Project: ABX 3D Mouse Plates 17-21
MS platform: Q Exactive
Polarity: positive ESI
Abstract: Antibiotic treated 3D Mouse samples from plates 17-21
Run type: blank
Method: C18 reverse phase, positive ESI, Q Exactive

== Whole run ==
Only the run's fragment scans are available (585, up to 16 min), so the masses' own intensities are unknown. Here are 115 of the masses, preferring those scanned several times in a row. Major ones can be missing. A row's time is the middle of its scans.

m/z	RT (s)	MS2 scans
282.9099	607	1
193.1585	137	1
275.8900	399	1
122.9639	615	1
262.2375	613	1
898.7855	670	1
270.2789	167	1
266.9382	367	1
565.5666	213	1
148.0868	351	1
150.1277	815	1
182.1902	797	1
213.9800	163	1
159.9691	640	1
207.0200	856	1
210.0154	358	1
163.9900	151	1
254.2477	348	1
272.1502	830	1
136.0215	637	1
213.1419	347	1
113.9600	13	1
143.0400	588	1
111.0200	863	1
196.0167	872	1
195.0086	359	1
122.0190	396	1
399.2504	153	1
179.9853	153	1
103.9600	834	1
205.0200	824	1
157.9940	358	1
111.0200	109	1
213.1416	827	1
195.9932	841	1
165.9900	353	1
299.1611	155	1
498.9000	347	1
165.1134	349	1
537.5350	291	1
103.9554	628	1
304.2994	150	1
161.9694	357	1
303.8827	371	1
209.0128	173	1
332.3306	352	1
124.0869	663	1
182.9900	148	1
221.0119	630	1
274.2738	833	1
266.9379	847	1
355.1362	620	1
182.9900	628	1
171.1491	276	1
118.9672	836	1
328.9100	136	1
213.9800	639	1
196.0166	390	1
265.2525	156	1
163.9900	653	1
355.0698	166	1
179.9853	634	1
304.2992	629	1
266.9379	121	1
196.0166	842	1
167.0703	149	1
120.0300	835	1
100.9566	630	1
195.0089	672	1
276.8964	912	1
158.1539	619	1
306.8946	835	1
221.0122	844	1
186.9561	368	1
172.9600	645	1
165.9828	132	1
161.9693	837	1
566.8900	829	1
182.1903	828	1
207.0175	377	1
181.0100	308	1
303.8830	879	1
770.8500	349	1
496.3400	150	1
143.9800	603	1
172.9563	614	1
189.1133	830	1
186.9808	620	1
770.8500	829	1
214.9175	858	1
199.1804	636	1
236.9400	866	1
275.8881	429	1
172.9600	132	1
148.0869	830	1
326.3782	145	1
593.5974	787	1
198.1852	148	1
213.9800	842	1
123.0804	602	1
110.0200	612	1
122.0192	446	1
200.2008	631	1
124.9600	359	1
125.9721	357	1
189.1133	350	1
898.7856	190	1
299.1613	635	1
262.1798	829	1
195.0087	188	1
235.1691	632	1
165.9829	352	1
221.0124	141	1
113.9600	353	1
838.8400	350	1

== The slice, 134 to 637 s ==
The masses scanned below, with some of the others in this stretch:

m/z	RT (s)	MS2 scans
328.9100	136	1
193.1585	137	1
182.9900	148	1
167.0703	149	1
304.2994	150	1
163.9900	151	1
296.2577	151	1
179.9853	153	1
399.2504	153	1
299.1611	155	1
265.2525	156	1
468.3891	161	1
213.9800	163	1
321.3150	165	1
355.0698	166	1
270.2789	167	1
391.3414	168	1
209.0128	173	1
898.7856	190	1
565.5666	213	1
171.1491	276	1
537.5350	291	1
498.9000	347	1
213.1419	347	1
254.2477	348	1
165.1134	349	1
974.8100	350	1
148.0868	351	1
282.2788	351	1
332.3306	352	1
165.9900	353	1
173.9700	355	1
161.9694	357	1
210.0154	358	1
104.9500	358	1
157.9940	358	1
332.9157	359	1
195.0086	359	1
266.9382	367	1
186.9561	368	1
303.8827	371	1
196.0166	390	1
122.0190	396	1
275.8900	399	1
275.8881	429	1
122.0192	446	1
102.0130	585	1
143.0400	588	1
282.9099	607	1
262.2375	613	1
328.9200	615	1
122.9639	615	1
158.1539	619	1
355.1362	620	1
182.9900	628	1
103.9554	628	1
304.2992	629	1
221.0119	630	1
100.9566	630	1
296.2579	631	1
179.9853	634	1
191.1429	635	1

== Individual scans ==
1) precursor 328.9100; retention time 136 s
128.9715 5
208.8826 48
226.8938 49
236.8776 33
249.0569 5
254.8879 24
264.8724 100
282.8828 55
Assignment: Likely inorganic or metal-containing ion.

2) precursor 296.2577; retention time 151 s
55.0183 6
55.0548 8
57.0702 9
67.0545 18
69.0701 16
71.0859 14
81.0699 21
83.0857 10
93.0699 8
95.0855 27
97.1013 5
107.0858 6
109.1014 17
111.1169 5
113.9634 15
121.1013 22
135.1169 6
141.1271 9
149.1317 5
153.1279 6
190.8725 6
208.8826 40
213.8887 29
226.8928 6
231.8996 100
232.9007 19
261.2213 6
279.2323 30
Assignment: Ion formula probably C18H34NO2+. This ion alone may not settle the call. Much of the strong signal is not assigned to this ion.

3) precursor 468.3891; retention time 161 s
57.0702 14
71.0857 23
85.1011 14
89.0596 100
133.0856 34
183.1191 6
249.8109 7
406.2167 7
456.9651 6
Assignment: Tentatively Hexaethylene glycol monododecyl ether, CCCCCCCCCCCCOCCOCCOCCOCCOCCOCCO or a related isomer (C24H50O7, [M+NH4]+).
Peaks: 57.0702 C4H9+ | 71.0857 C5H11+ | 85.1011 C6H13+
Structure candidates for C24H50O7 [M+NH4]+, most likely first: 47% Hexaethylene glycol monododecyl ether, CCCCCCCCCCCCOCCOCCOCCOCCOCCOCCO | 53% none of these

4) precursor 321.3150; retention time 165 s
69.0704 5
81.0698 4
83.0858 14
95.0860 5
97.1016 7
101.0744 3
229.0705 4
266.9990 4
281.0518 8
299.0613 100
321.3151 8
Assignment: Likely siloxane background ion.

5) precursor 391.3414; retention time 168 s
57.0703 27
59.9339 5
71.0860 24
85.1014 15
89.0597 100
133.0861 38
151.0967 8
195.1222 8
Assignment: Tentatively 2-[2-[2-(2-tetradecoxyethoxy)ethoxy]ethoxy]ethanol, CCCCCCCCCCCCCCOCCOCCOCCOCCO or a related isomer (C22H46O5, [M+H]+).
Peaks: 57.0703 C4H9+ | 71.0860 C5H11+ | 85.1014 C6H13+ | 151.0967 C6H15O4+ | 195.1222 C8H19O5+ (loss of C14H28)
Structure candidates for C22H46O5 [M+H]+, most likely first: 38% 2-[2-[2-(2-tetradecoxyethoxy)ethoxy]ethoxy]ethanol, CCCCCCCCCCCCCCOCCOCCOCCOCCO | 62% none of these

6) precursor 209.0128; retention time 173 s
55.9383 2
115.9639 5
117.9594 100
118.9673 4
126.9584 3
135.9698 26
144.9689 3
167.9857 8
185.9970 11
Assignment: Likely inorganic or metal-containing ion.

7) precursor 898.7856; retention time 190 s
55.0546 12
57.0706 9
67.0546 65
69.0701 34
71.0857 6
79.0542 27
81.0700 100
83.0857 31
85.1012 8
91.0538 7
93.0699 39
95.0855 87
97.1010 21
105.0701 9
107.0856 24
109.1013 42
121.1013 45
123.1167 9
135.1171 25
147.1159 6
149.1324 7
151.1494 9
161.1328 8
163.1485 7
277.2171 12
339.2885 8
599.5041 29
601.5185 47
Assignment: Lipid: TG 54:5 (C57H100O6, [M+NH4]+).
Peaks: 55.0546 C4H7+ | 57.0706 C4H9+ | 67.0546 C5H7+ | 69.0701 C5H9+ | 71.0857 C5H11+ | 79.0542 C6H7+ | 81.0700 C6H9+ | 83.0857 C6H11+ | 85.1012 C6H13+ | 91.0538 C7H7+ | 93.0699 C7H9+ | 95.0855 C7H11+ | 97.1010 C7H13+ | 105.0701 C8H9+ | 107.0856 C8H11+ | 109.1013 C8H13+ | 121.1013 C9H13+ | 123.1167 C9H15+ | 135.1171 C10H15+ | 147.1159 C11H15+ | 149.1324 C11H17+ | 161.1328 C12H17+ | 163.1485 C12H19+ | 277.2171 C18H29O2+ | 339.2885 C21H39O3+ | 599.5041 C39H67O4+ | 601.5185 C39H69O4+

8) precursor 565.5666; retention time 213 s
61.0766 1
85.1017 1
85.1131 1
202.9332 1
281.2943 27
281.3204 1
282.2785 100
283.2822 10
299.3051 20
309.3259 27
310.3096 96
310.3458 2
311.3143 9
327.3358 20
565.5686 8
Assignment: Ion C36H73N2O2+, likely [M+H]+ of C36H72N2O2; structure open.
Peaks: 281.2943 C18H37N2+ | 282.2785 C18H36NO+ | 299.3051 C18H39N2O+ | 309.3259 C20H41N2+ | 310.3096 C20H40NO+ | 327.3358 C20H43N2O+ | 565.5686 C36H73N2O2+ (precursor)
Structure candidates for C36H72N2O2 [M+H]+, most likely first: 55% N-[2-(hexadecanoylamino)ethyl]octadecanamide, CCCCCCCCCCCCCCCCCC(=O)NCCNC(=O)CCCCCCCCCCCCCCC | 45% none of these

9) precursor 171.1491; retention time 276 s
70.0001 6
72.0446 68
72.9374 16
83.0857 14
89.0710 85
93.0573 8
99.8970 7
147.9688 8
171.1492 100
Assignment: Ion C9H19N2O+, likely [M+H]+ of C9H18N2O; structure open.
Peaks: 72.0446 C3H6NO+ (loss of C6H13N) | 83.0857 C6H11+ (loss of C3H8N2O) | 89.0710 C3H9N2O+ (loss of C6H10) | 171.1492 C9H19N2O+ (precursor)
Structure candidates for C9H18N2O [M+H]+, most likely first: 29% 3-Cyclohexyl-1,1-dimethylurea, CN(C)C(=O)NC1CCCCC1 | 71% none of these

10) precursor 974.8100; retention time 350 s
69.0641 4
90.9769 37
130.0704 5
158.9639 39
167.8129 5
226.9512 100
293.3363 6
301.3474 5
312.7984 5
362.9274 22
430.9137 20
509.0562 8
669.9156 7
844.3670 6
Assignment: Likely salt cluster ion.

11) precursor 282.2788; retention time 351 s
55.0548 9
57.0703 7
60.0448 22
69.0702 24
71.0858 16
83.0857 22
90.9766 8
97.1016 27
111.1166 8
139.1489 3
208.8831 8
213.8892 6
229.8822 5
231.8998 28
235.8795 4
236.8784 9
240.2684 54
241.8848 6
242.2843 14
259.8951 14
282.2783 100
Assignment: The ion is C18H36NO+.
Peaks: 55.0548 C4H7+ | 57.0703 C4H9+ | 60.0448 C2H6NO+ | 69.0702 C5H9+ | 71.0858 C5H11+ | 83.0857 C6H11+ (loss of C12H25NO) | 97.1016 C7H13+ (loss of C11H23NO) | 111.1166 C8H15+ (loss of C10H21NO) | 139.1489 C10H19+ (loss of C8H17NO) | 240.2684 C16H34N+ (loss of C2H2O) | 282.2783 C18H36NO+ (precursor)
Structure candidates, most likely first: 9% CCCCCCC=CCCCCCCCCNC(C)=O as [M+H]+ (in silico) | 3% N-[(2S,3R)-3-hydroxyhexadecan-2-yl]acetamide, CCCCCCCCCCCCCC(O)C(C)NC(C)=O as [M+H-H2O]+ | 88% none of these

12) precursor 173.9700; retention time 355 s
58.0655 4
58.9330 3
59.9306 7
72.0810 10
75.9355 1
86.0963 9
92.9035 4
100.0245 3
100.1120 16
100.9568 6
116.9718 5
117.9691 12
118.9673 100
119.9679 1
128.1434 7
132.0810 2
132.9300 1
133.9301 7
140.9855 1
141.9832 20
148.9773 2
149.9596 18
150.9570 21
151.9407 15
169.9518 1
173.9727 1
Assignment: Likely inorganic or metal-containing ion.

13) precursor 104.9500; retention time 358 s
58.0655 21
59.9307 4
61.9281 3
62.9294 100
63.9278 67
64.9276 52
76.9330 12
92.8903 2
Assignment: Likely inorganic or metal-containing ion.

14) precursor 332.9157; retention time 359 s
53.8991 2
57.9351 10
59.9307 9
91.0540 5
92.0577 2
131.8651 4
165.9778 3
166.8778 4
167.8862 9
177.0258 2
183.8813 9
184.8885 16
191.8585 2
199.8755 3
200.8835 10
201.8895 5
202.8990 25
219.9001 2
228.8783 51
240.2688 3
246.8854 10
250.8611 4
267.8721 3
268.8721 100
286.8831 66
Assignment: Likely inorganic or metal-containing ion.

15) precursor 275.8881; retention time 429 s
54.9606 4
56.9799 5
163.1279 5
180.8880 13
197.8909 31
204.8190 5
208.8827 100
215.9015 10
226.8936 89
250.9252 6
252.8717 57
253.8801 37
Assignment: Likely inorganic or metal-containing ion.

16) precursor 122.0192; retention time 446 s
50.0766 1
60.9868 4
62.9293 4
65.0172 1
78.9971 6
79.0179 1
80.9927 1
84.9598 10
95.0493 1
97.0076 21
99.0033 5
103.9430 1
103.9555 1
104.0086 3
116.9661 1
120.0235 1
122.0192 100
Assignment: Likely inorganic or metal-containing ion. A better scan would help confirm this.

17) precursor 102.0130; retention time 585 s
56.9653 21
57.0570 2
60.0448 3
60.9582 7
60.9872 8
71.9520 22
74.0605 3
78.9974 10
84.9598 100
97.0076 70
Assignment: Likely inorganic or metal-containing ion.

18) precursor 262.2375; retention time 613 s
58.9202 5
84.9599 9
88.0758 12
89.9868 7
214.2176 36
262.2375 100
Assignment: Ion formula probably C14H32NO3+.

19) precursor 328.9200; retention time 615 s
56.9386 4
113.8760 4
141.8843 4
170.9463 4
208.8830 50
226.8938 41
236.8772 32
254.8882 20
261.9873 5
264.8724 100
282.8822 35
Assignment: Likely inorganic or metal-containing ion.

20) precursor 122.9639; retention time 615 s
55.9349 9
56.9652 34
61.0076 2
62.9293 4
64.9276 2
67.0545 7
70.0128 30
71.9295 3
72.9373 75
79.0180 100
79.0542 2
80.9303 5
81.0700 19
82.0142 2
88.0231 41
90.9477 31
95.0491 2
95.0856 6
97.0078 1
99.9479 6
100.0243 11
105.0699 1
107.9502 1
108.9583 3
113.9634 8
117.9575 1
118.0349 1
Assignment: Likely inorganic or metal-containing ion.

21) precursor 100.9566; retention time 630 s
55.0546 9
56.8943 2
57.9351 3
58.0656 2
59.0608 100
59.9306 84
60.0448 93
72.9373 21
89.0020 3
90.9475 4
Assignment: Likely inorganic or metal-containing ion. A better scan would help confirm this.

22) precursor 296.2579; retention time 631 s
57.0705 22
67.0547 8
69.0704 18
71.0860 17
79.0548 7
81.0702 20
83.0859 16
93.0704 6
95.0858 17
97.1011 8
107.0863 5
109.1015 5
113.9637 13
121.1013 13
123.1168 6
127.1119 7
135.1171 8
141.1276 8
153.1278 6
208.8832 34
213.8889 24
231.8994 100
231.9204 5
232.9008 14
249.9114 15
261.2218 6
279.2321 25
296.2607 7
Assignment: Ion formula probably C18H34NO2+. This ion alone may not settle the call. Much of the strong signal is not assigned to this ion.

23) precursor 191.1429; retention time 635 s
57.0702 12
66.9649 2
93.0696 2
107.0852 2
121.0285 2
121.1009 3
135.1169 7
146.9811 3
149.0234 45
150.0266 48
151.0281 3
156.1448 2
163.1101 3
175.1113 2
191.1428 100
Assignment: Ion formula probably C13H19O+. The call may need more than this one scan.

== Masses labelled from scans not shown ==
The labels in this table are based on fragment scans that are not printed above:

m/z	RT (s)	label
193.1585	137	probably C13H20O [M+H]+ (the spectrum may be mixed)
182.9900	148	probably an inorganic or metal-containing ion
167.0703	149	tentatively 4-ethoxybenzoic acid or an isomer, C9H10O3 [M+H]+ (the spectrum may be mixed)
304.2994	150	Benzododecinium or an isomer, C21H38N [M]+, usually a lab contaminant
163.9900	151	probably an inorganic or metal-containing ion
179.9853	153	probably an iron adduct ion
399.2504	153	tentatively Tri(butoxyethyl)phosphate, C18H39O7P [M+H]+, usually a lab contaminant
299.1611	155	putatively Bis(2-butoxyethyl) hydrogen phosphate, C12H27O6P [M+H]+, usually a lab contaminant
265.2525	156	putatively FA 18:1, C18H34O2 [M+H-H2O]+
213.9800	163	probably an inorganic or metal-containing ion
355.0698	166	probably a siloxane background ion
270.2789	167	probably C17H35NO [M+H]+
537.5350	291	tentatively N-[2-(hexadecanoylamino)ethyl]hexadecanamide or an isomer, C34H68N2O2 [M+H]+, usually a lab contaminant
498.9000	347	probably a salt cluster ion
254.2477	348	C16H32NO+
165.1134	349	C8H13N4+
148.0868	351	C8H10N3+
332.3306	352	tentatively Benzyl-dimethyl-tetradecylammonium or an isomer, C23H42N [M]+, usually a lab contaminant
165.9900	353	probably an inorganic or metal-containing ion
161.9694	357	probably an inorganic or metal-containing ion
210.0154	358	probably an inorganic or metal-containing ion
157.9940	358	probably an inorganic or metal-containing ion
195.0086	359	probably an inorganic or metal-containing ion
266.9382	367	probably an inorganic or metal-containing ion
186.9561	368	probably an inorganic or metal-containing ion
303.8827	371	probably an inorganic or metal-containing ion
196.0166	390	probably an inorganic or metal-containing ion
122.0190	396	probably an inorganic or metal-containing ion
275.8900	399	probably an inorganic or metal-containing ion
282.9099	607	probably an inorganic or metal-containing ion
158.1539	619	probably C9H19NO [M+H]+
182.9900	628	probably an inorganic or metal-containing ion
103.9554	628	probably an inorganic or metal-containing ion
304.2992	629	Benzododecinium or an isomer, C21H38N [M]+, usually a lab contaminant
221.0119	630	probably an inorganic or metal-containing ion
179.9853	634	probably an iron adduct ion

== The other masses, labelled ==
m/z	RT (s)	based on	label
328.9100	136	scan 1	probably an inorganic or metal-containing ion
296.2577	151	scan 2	tentatively C18H34NO2+ (the spectrum may be mixed)
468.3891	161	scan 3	tentatively Hexaethylene glycol monododecyl ether or an isomer, C24H50O7 [M+NH4]+, usually a lab contaminant
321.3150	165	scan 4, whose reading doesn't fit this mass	not assigned
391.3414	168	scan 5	tentatively 2-[2-[2-(2-tetradecoxyethoxy)ethoxy]ethoxy]ethanol or an isomer, C22H46O5 [M+H]+, usually a lab contaminant
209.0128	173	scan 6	probably an inorganic or metal-containing ion
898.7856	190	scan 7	TG 54:5, C57H100O6 [M+NH4]+
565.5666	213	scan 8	probably C36H72N2O2 [M+H]+
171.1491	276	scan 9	probably C9H18N2O [M+H]+
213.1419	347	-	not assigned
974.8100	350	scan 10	probably a salt cluster ion
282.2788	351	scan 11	C18H36NO+
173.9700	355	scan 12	probably an inorganic or metal-containing ion
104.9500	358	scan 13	probably an inorganic or metal-containing ion
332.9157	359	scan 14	probably an inorganic or metal-containing ion
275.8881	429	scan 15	probably an inorganic or metal-containing ion
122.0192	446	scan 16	probably an inorganic or metal-containing ion
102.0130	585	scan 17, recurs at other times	probably an inorganic or metal-containing ion (perhaps background, or a peak's tail)
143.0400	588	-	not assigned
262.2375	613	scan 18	tentatively C14H32NO3+
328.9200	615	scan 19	probably an inorganic or metal-containing ion
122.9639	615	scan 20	probably an inorganic or metal-containing ion
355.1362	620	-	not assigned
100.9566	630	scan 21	probably an inorganic or metal-containing ion
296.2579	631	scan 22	tentatively C18H34NO2+ (the spectrum may be mixed)
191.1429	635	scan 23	tentatively C13H19O+